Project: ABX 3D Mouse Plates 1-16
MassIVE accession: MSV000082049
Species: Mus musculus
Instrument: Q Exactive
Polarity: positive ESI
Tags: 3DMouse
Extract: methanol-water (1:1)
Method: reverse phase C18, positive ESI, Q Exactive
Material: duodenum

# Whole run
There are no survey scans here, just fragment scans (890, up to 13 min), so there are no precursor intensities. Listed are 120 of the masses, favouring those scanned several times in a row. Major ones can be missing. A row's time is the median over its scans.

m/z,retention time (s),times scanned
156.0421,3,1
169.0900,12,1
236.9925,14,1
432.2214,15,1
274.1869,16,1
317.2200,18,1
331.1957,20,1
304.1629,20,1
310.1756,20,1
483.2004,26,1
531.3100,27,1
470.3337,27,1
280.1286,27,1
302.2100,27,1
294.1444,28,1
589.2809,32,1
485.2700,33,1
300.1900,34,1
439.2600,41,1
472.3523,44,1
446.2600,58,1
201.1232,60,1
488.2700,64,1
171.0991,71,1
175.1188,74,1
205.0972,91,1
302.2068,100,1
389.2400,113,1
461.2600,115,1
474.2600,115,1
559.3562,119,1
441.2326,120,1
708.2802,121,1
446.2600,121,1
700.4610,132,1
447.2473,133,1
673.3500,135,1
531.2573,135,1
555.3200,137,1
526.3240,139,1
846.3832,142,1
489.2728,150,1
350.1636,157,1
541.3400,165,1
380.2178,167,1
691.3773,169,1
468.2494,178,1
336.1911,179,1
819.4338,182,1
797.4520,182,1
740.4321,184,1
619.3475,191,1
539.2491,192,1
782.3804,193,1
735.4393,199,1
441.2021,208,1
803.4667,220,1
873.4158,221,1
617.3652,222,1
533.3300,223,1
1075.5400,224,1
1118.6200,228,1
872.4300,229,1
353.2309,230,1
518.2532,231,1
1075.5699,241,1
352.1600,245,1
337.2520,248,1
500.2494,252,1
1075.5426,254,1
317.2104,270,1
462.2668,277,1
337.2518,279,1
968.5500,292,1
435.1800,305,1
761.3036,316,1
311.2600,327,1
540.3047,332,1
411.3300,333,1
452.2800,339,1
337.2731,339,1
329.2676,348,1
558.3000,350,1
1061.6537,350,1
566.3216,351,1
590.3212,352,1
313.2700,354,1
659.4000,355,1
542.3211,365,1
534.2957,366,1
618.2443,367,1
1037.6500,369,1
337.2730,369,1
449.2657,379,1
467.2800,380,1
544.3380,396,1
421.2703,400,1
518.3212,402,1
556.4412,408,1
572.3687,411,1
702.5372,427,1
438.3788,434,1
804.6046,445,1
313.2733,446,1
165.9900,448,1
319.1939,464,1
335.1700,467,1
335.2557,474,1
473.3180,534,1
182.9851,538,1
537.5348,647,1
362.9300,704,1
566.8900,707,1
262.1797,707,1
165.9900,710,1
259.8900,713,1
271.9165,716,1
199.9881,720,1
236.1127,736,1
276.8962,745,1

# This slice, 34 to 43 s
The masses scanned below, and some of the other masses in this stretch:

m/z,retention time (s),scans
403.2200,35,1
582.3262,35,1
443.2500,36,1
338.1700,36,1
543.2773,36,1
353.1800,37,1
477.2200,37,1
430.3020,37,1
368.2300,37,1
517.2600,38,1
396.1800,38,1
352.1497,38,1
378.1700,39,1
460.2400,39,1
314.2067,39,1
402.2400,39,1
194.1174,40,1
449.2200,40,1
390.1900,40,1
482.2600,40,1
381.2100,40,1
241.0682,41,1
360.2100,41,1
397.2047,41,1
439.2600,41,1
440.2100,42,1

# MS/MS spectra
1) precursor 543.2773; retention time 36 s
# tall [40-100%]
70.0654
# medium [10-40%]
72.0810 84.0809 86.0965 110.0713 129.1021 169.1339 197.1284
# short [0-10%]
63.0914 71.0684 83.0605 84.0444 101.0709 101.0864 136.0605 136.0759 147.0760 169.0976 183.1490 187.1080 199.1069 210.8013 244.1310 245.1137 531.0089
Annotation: Ion formula probably C23H39N6O9+. This ion alone may not settle the call.
Fragment ions: 70.0654 = C4H8N+ | 72.0810 = C4H10N+ | 84.0444 = C4H6NO+ | 84.0809 = C5H10N+ | 86.0965 = C5H12N+ | 101.0709 = C4H9N2O+ | 110.0713 = C5H8N3+ | 136.0759 = C8H10NO+ | 147.0760 = C5H11N2O3+ | 169.0976 = C8H13N2O2+ | 169.1339 = C9H17N2O+ | 187.1080 = C8H15N2O3+ | 197.1284 = C10H17N2O2+ | 199.1069 = C9H15N2O3+

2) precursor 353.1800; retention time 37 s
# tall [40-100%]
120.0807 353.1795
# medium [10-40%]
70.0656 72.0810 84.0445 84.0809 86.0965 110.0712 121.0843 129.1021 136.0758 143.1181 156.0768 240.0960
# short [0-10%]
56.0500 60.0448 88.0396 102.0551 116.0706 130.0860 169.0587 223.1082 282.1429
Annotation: Ion formula probably C16H25N4O5+. Possibly formed in the source.
Fragment ions: 60.0448 = C2H6NO+ | 70.0656 = C4H8N+ | 72.0810 = C4H10N+ | 84.0445 = C4H6NO+ | 84.0809 = C5H10N+ | 86.0965 = C5H12N+ | 110.0712 = C5H8N3+ | 120.0807 = C8H10N+ | 130.0860 = C6H12NO2+ | 136.0758 = C8H10NO+ | 143.1181 = C7H15N2O+ | 156.0768 = C6H10N3O2+ | 223.1082 = C11H15N2O3+ | 353.1795 = C16H25N4O5+ precursor

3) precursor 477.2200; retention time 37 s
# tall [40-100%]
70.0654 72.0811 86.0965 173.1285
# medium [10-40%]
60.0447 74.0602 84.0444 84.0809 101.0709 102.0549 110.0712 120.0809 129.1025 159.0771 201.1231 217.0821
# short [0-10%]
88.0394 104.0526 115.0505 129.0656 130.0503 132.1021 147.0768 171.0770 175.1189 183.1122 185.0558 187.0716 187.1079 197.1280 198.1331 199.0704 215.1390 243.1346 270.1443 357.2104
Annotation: Ion C23H30N6NaO4+, likely [M+Na]+ of C23H30N6O4; structure open. This ion alone may not settle the call.
Fragment ions: 60.0447 = C2H6NO+ | 70.0654 = C4H8N+ | 72.0811 = C4H10N+ | 74.0602 = C3H8NO+ | 84.0444 = C4H6NO+ | 84.0809 = C5H10N+ | 86.0965 = C5H12N+ | 88.0394 = C3H6NO2+ | 101.0709 = C4H9N2O+ | 102.0549 = C4H8NO2+ | 110.0712 = C5H8N3+ | 115.0505 = C4H7N2O2+ | 120.0809 = C8H10N+ | 129.0656 = C5H9N2O2+ | 130.0503 = C5H8NO3+ | 132.1021 = C6H14NO2+ | 147.0768 = C5H11N2O3+ | 159.0771 = C6H11N2O3+ | 171.0770 = C7H11N2O3+ | 173.1285 = C8H17N2O2+ | 175.1189 = C6H15N4O2+ | 183.1122 = C9H15N2O2+ | 185.0558 = C7H9N2O4+ | 187.0716 = C7H11N2O4+ | 187.1079 = C8H15N2O3+ | 197.1280 = C10H17N2O2+ | 198.1331 = C6H17N5NaO+ | 201.1231 = C9H17N2O3+ | 215.1390 = C10H19N2O3+ | 217.0821 = C9H12N3NaO2+• | 270.1443 = C12H20N3O4+

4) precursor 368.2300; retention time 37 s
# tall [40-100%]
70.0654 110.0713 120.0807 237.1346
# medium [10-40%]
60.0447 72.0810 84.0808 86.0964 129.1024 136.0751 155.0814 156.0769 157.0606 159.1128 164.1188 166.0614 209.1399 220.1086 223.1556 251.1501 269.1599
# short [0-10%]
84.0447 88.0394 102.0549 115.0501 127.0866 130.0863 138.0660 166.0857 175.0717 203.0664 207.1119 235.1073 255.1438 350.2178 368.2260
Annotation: [M+H]+ of C17H29N5O4; a weak lead is CC(C)CC(N)C(=O)NC(Cc1cnc[nH]1)C(=O)NC(C(=O)O)C(C)C or something close to it.
Fragment ions: 60.0447 = C2H6NO+ | 70.0654 = C4H8N+ | 72.0810 = C4H10N+ | 84.0447 = C4H6NO+ | 84.0808 = C5H10N+ | 86.0964 = C5H12N+ | 88.0394 = C3H6NO2+ | 110.0713 = C5H8N3+ | 120.0807 = C8H10N+ | 127.0866 = C6H11N2O+ | 136.0751 = C8H10NO+ | 155.0814 = C7H11N2O2+ | 156.0769 = C6H10N3O2+ | 157.0606 = C6H9N2O3+ | 159.1128 = C7H15N2O2+ | 164.1188 = C9H14N3+ | 166.0614 = C7H8N3O2+ | 166.0857 = C9H12NO2+ | 175.0717 = C6H11N2O4+ | 209.1399 = C10H17N4O+ | 220.1086 = C11H14N3O2+ | 223.1556 = C11H19N4O+ | 235.1073 = C12H15N2O3+ | 237.1346 = C11H17N4O2+ | 251.1501 = C12H19N4O2+ | 269.1599 = C12H21N4O3+ loss of C5H9NO | 368.2260 = C17H30N5O4+ precursor

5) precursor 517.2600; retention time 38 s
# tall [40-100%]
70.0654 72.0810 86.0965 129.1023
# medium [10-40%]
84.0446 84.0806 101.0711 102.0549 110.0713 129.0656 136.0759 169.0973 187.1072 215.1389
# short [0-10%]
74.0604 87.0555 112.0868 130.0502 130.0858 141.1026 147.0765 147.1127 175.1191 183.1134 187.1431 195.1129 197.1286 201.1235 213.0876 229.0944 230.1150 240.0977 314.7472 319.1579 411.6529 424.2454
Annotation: Ion C21H37N6O9+, likely [M+H]+ of C21H36N6O9; structure open. A better scan would help confirm this.
Candidates for C21H36N6O9 [M+H]+, with the chance of each: CC(C)C(NC(=O)C(N)CO)C(=O)NC(CC(N)=O)C(=O)N1CCCC1C(=O)NC(C(=O)O)C(C)O (in silico), p=11% | something else, p=89%
Fragment ions: 70.0654 = C4H8N+ | 72.0810 = C4H10N+ | 74.0604 = C3H8NO+ | 84.0446 = C4H6NO+ | 84.0806 = C5H10N+ | 86.0965 = C5H12N+ | 87.0555 = C3H7N2O+ | 101.0711 = C4H9N2O+ | 102.0549 = C4H8NO2+ | 110.0713 = C5H8N3+ | 112.0868 = C5H10N3+ | 129.0656 = C5H9N2O2+ | 130.0502 = C5H8NO3+ | 130.0858 = C6H12NO2+ | 136.0759 = C8H10NO+ | 141.1026 = C7H13N2O+ | 147.0765 = C5H11N2O3+ | 147.1127 = C6H15N2O2+ | 169.0973 = C8H13N2O2+ | 175.1191 = C6H15N4O2+ | 183.1134 = C9H15N2O2+ | 187.1072 = C8H15N2O3+ | 195.1129 = C10H15N2O2+ | 197.1286 = C10H17N2O2+ | 201.1235 = C9H17N2O3+ | 215.1389 = C10H19N2O3+ | 240.0977 = C10H14N3O4+ | 319.1579 = C7H23N6O8+

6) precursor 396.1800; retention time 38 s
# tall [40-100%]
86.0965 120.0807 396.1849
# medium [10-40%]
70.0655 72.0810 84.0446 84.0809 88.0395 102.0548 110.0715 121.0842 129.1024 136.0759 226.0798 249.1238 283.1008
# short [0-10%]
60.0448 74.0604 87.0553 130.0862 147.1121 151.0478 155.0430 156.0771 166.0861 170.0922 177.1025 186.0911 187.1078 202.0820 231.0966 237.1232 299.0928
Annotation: Ion formula probably C15H30N3O7S+. This ion alone may not settle the call.
Fragment ions: 60.0448 = C2H6NO+ | 70.0655 = C4H8N+ | 72.0810 = C4H10N+ | 74.0604 = C3H8NO+ | 84.0446 = C4H6NO+ | 84.0809 = C5H10N+ | 86.0965 = C5H12N+ | 87.0553 = C3H7N2O+ | 88.0395 = C3H6NO2+ | 102.0548 = C4H8NO2+ | 110.0715 = C5H8N3+ | 120.0807 = C8H10N+ | 130.0862 = C6H12NO2+ | 136.0759 = C8H10NO+ | 156.0771 = C6H10N3O2+ | 166.0861 = C9H12NO2+ | 186.0911 = C12H12NO+ | 187.1078 = C8H15N2O3+ | 231.0966 = C9H15N2O5+ | 237.1232 = C12H17N2O3+ | 249.1238 = C13H17N2O3+ | 283.1008 = C14H19O4S+

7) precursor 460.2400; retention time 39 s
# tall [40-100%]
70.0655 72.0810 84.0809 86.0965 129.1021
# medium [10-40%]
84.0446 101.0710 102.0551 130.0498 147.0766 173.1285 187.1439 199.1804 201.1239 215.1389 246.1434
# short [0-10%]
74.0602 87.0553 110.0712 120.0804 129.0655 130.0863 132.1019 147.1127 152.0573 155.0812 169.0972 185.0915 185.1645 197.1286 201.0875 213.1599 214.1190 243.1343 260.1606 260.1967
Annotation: Ion C19H34N5O8+, likely [M+H]+ of C19H33N5O8; structure open.
Fragment ions: 70.0655 = C4H8N+ | 72.0810 = C4H10N+ | 74.0602 = C3H8NO+ | 84.0446 = C4H6NO+ | 84.0809 = C5H10N+ | 86.0965 = C5H12N+ | 87.0553 = C3H7N2O+ | 101.0710 = C4H9N2O+ | 102.0551 = C4H8NO2+ | 110.0712 = C5H8N3+ | 129.0655 = C5H9N2O2+ | 130.0498 = C5H8NO3+ | 130.0863 = C6H12NO2+ | 132.1019 = C6H14NO2+ | 147.0766 = C5H11N2O3+ | 147.1127 = C6H15N2O2+ | 152.0573 = C5H6N5O+ | 155.0812 = C7H11N2O2+ | 169.0972 = C8H13N2O2+ | 173.1285 = C8H17N2O2+ | 185.1645 = C10H21N2O+ | 187.1439 = C9H19N2O2+ | 197.1286 = C10H17N2O2+ | 199.1804 = C11H23N2O+ | 201.0875 = C8H13N2O4+ | 201.1239 = C9H17N2O3+ | 214.1190 = C9H16N3O3+ | 215.1389 = C10H19N2O3+ | 243.1343 = C11H19N2O4+ | 260.1606 = C11H22N3O4+ | 260.1967 = C12H26N3O3+

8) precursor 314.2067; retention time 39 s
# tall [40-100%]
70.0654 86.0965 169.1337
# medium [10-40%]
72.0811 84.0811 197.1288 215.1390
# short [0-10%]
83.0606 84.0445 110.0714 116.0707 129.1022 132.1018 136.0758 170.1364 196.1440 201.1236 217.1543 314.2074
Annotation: [M+H]+ of C15H27N3O4; a weak lead is Pro-Val-Val, CC(C)C(NC(=O)C(NC(=O)C1CCCN1)C(C)C)C(=O)O or something close to it.
Fragment ions: 70.0654 = C4H8N+ | 72.0811 = C4H10N+ | 83.0606 = C4H7N2+ | 84.0445 = C4H6NO+ | 84.0811 = C5H10N+ | 86.0965 = C5H12N+ | 116.0707 = C5H10NO2+ | 136.0758 = C8H10NO+ | 169.1337 = C9H17N2O+ | 196.1440 = C10H18N3O+ | 197.1288 = C10H17N2O2+ | 201.1236 = C9H17N2O3+ | 215.1390 = C10H19N2O3+ loss of C5H9NO | 217.1543 = C10H21N2O3+ loss of C5H7NO | 314.2074 = C15H28N3O4+ precursor

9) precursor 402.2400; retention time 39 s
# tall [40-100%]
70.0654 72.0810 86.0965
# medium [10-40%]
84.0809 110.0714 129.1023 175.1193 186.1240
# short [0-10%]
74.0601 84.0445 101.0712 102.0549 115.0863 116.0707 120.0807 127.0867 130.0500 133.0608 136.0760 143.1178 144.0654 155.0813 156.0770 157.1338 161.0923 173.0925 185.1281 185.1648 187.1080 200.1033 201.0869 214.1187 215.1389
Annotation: Low-mass fragments fit 173.0925 C7H13N2O3+, 161.0923 C6H13N2O3+, 157.1338 C8H17N2O+, 156.0770 C6H10N3O2+, 144.0654 C6H10NO3+, 143.1178 C7H15N2O+, 136.0760 C8H10NO+, 127.0867 C6H11N2O+, 116.0707 C5H10NO2+, 110.0714 C5H8N3+, 102.0549 C4H8NO2+, 86.0965 C5H12N+, 84.0809 C5H10N+, 84.0445 C4H6NO+, 74.0601 C3H8NO+, 72.0810 C4H10N+, 70.0654 C4H8N+. Possible markers: 110.0714 (histidine immonium), 86.0965 (leucine or isoleucine immonium), 84.0809 (lysine or pipecolate immonium). No formula scored well. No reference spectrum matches.

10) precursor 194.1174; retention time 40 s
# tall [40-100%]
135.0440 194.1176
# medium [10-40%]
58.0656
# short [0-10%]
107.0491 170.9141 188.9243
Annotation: [M]+ of C11H16NO2; best candidate, uncertain: (4-carboxyphenyl)methyl-trimethylazanium, C[N+](C)(C)Cc1ccc(C(=O)O)cc1.
Candidates for C11H16NO2 [M]+, with the chance of each: (4-carboxyphenyl)methyl-trimethylazanium, C[N+](C)(C)Cc1ccc(C(=O)O)cc1, p=57% | (3-carboxyphenyl)methyl-trimethylazanium, C[N+](C)(C)Cc1cccc(C(=O)O)c1, p=6% | something else, p=37%
Fragment ions: 58.0656 = C3H8N+ | 107.0491 = C7H7O+ loss of C4H9NO | 135.0440 = C8H7O2+ loss of C3H9N | 194.1176 = C11H16NO2+ precursor

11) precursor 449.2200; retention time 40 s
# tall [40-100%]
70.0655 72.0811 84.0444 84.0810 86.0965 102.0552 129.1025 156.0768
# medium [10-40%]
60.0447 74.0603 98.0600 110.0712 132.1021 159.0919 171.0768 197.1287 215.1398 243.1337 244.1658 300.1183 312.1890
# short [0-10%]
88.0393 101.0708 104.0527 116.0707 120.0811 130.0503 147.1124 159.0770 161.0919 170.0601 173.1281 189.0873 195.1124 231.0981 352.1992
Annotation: Low-mass fragments fit 171.0768 C7H11N2O3+, 161.0919 C6H13N2O3+, 159.0919 C10H11N2+, 159.0770 C6H11N2O3+, 156.0768 C6H10N3O2+, 147.1124 C6H15N2O2+, 132.1021 C6H14NO2+, 130.0503 C5H8NO3+, 120.0811 C8H10N+, 116.0707 C5H10NO2+, 110.0712 C5H8N3+, 102.0552 C4H8NO2+, 101.0708 C4H9N2O+, 98.0600 C5H8NO+, 88.0393 C3H6NO2+, 86.0965 C5H12N+, 84.0810 C5H10N+, 84.0444 C4H6NO+, 74.0603 C3H8NO+, 72.0811 C4H10N+, 70.0655 C4H8N+, 60.0447 C2H6NO+. Possible markers: 159.0919 (tryptophan immonium), 110.0712 (histidine immonium), 86.0965 (leucine or isoleucine immonium). No formula scored well. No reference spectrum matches.

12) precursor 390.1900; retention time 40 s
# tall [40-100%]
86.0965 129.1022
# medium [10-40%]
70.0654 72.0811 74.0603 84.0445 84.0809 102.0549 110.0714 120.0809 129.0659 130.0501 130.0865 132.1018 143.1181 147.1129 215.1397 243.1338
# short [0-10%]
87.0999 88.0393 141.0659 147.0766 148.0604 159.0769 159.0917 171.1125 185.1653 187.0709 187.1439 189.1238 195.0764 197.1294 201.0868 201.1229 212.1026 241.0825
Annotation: Low-mass fragments fit 159.0917 C10H11N2+, 159.0769 C6H11N2O3+, 148.0604 C5H10NO4+, 147.1129 C6H15N2O2+, 147.0766 C5H11N2O3+, 143.1181 C7H15N2O+, 141.0659 C6H9N2O2+, 132.1018 C6H14NO2+, 130.0865 C6H12NO2+, 130.0501 C5H8NO3+, 129.0659 C5H9N2O2+, 120.0809 C8H10N+, 110.0714 C5H8N3+, 102.0549 C4H8NO2+, 86.0965 C5H12N+, 84.0809 C5H10N+, 84.0445 C4H6NO+, 74.0603 C3H8NO+, 72.0811 C4H10N+, 70.0654 C4H8N+. Possible markers: 86.0965 (leucine or isoleucine immonium), 84.0809 (lysine or pipecolate immonium), 84.0445 (glutamate or glutamine fragment). No formula scored well. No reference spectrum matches.

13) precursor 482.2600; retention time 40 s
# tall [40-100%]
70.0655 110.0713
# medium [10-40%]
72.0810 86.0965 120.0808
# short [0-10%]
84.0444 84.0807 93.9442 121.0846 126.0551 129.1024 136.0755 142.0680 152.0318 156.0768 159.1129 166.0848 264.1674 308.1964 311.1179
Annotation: Ion formula probably C20H37N5NaO7+.
Fragment ions: 70.0655 = C4H8N+ | 72.0810 = C4H10N+ | 84.0444 = C4H6NO+ | 84.0807 = C5H10N+ | 86.0965 = C5H12N+ | 110.0713 = C5H8N3+ | 120.0808 = C8H10N+ | 126.0551 = C6H8NO2+ | 136.0755 = C8H10NO+ | 152.0318 = C5H7NNaO3+ | 156.0768 = C6H10N3O2+ | 159.1129 = C7H15N2O2+ | 308.1964 = C16H26N3O3+

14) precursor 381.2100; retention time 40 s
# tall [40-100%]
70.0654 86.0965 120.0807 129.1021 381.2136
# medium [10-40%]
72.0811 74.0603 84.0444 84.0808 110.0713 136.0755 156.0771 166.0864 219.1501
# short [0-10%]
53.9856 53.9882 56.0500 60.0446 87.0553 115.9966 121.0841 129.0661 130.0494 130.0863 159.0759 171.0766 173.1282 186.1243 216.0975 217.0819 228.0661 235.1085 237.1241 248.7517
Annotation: Low-mass fragments fit 173.1282 C8H17N2O2+, 171.0766 C7H11N2O3+, 166.0864 C9H12NO2+, 156.0771 C6H10N3O2+, 136.0755 C8H10NO+, 130.0863 C6H12NO2+, 130.0494 C5H8NO3+, 129.0661 C5H9N2O2+, 120.0807 C8H10N+, 110.0713 C5H8N3+, 87.0553 C3H7N2O+, 86.0965 C5H12N+, 84.0808 C5H10N+, 84.0444 C4H6NO+, 74.0603 C3H8NO+, 72.0811 C4H10N+, 70.0654 C4H8N+, 60.0446 C2H6NO+. Possible markers: 136.0755 (tyrosine immonium), 120.0807 (phenylalanine immonium), 110.0713 (histidine immonium). No formula scored well. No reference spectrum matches.

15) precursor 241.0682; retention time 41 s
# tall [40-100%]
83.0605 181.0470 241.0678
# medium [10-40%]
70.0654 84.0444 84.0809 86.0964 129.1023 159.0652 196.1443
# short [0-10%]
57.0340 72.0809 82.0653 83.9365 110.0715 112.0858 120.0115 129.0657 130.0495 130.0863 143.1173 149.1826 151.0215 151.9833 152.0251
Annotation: Precursor loses C2H4O2 to 181.0470. Low-mass fragments fit 159.0652 C7H11O4+, 130.0495 C5H8NO3+, 129.0657 C5H9N2O2+, 110.0715 C5H8N3+, 84.0444 C4H6NO+, 83.0605 C4H7N2+, 82.0653 C5H8N+, 70.0654 C4H8N+. Possible markers: 84.0444 (glutamate or glutamine fragment), 70.0654 (proline immonium). No formula scored well. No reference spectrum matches.

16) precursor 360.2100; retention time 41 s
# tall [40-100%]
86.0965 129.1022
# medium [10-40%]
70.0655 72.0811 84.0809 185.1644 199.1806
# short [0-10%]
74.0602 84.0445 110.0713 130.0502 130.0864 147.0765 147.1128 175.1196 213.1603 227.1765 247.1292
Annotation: Low-mass fragments fit 147.0765 C5H11N2O3+, 130.0864 C6H12NO2+, 86.0965 C5H12N+, 84.0809 C5H10N+, 84.0445 C4H6NO+, 72.0811 C4H10N+, 70.0655 C4H8N+. Possible markers: 86.0965 (leucine or isoleucine immonium), 84.0809 (lysine or pipecolate immonium), 70.0655 (proline immonium). Tentative formulas, best first: C20H30N3OS+, score 0.33. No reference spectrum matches.

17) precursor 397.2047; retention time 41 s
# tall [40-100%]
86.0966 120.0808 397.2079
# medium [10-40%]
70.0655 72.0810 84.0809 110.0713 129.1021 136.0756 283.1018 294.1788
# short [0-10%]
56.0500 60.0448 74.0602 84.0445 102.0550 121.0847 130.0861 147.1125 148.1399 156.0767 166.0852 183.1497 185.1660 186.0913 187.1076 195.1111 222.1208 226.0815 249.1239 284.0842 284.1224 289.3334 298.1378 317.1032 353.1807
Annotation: Ion formula probably C16H30N4NaO6+.
Fragment ions: 56.0500 = C3H6N+ | 60.0448 = C2H6NO+ | 70.0655 = C4H8N+ | 72.0810 = C4H10N+ | 74.0602 = C3H8NO+ | 84.0445 = C4H6NO+ | 84.0809 = C5H10N+ | 86.0966 = C5H12N+ | 102.0550 = C4H8NO2+ | 110.0713 = C5H8N3+ | 120.0808 = C8H10N+ | 130.0861 = C6H12NO2+ | 136.0756 = C8H10NO+ | 147.1125 = C6H15N2O2+ | 156.0767 = C6H10N3O2+ | 183.1497 = C10H19N2O+ | 186.0913 = C12H12NO+ | 187.1076 = C8H15N2O3+ | 195.1111 = C8H16N2NaO2+ | 222.1208 = C9H17N3NaO2+ | 249.1239 = C13H17N2O3+ | 283.1018 = C9H16N4NaO5+ | 284.0842 = C9H15N3NaO6+ | 284.1224 = C10H19N3NaO5+ | 294.1788 = C13H25N3NaO3+ | 298.1378 = C11H21N3NaO5+ loss of C5H9NO | 397.2079 = C16H30N4NaO6+ precursor

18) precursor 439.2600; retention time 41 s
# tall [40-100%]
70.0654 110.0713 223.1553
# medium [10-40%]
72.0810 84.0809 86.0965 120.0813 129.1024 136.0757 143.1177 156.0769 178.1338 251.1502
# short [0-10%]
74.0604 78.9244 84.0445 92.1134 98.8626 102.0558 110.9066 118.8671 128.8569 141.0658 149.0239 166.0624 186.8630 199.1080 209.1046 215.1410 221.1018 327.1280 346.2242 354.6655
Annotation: Low-mass fragments fit 156.0769 C6H10N3O2+, 143.1177 C7H15N2O+, 136.0757 C8H10NO+, 120.0813 C8H10N+, 110.0713 C5H8N3+, 86.0965 C5H12N+, 84.0809 C5H10N+, 84.0445 C4H6NO+, 72.0810 C4H10N+, 70.0654 C4H8N+. Possible markers: 136.0757 (tyrosine immonium), 120.0813 (phenylalanine immonium), 110.0713 (histidine immonium). No formula scored well. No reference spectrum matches.

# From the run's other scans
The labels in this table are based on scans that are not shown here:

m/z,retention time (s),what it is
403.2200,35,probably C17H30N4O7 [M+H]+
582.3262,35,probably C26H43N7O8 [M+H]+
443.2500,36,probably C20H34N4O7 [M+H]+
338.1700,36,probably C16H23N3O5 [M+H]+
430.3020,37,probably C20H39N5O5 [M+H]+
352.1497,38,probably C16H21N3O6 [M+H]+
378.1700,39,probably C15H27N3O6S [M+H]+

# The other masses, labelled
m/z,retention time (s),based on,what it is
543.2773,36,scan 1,tentatively C23H39N6O9+
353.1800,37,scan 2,tentatively C16H25N4O5+
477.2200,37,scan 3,probably C23H30N6O4 [M+Na]+
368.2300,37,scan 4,"tentatively CC(C)CC(N)C(=O)NC(Cc1cnc[nH]1)C(=O)NC(C(=O)O)C(C)C or an isomer, C17H29N5O4 [M+H]+"
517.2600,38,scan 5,probably C21H36N6O9 [M+H]+
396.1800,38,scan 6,tentatively C15H30N3O7S+
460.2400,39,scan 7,probably C19H33N5O8 [M+H]+
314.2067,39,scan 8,"tentatively Pro-Val-Val or an isomer, C15H27N3O4 [M+H]+"
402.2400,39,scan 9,unlabelled
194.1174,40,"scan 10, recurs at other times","tentatively (4-carboxyphenyl)methyl-trimethylazanium, C11H16NO2 [M]+, usually a lab contaminant (perhaps background, or a peak's tail)"
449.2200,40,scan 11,unlabelled
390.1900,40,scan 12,unlabelled
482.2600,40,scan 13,tentatively C20H37N5NaO7+
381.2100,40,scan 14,unlabelled
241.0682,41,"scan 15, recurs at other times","unlabelled (perhaps background, or a peak's tail)"
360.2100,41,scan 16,unlabelled
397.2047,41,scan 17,tentatively C16H30N4NaO6+
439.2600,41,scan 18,unlabelled
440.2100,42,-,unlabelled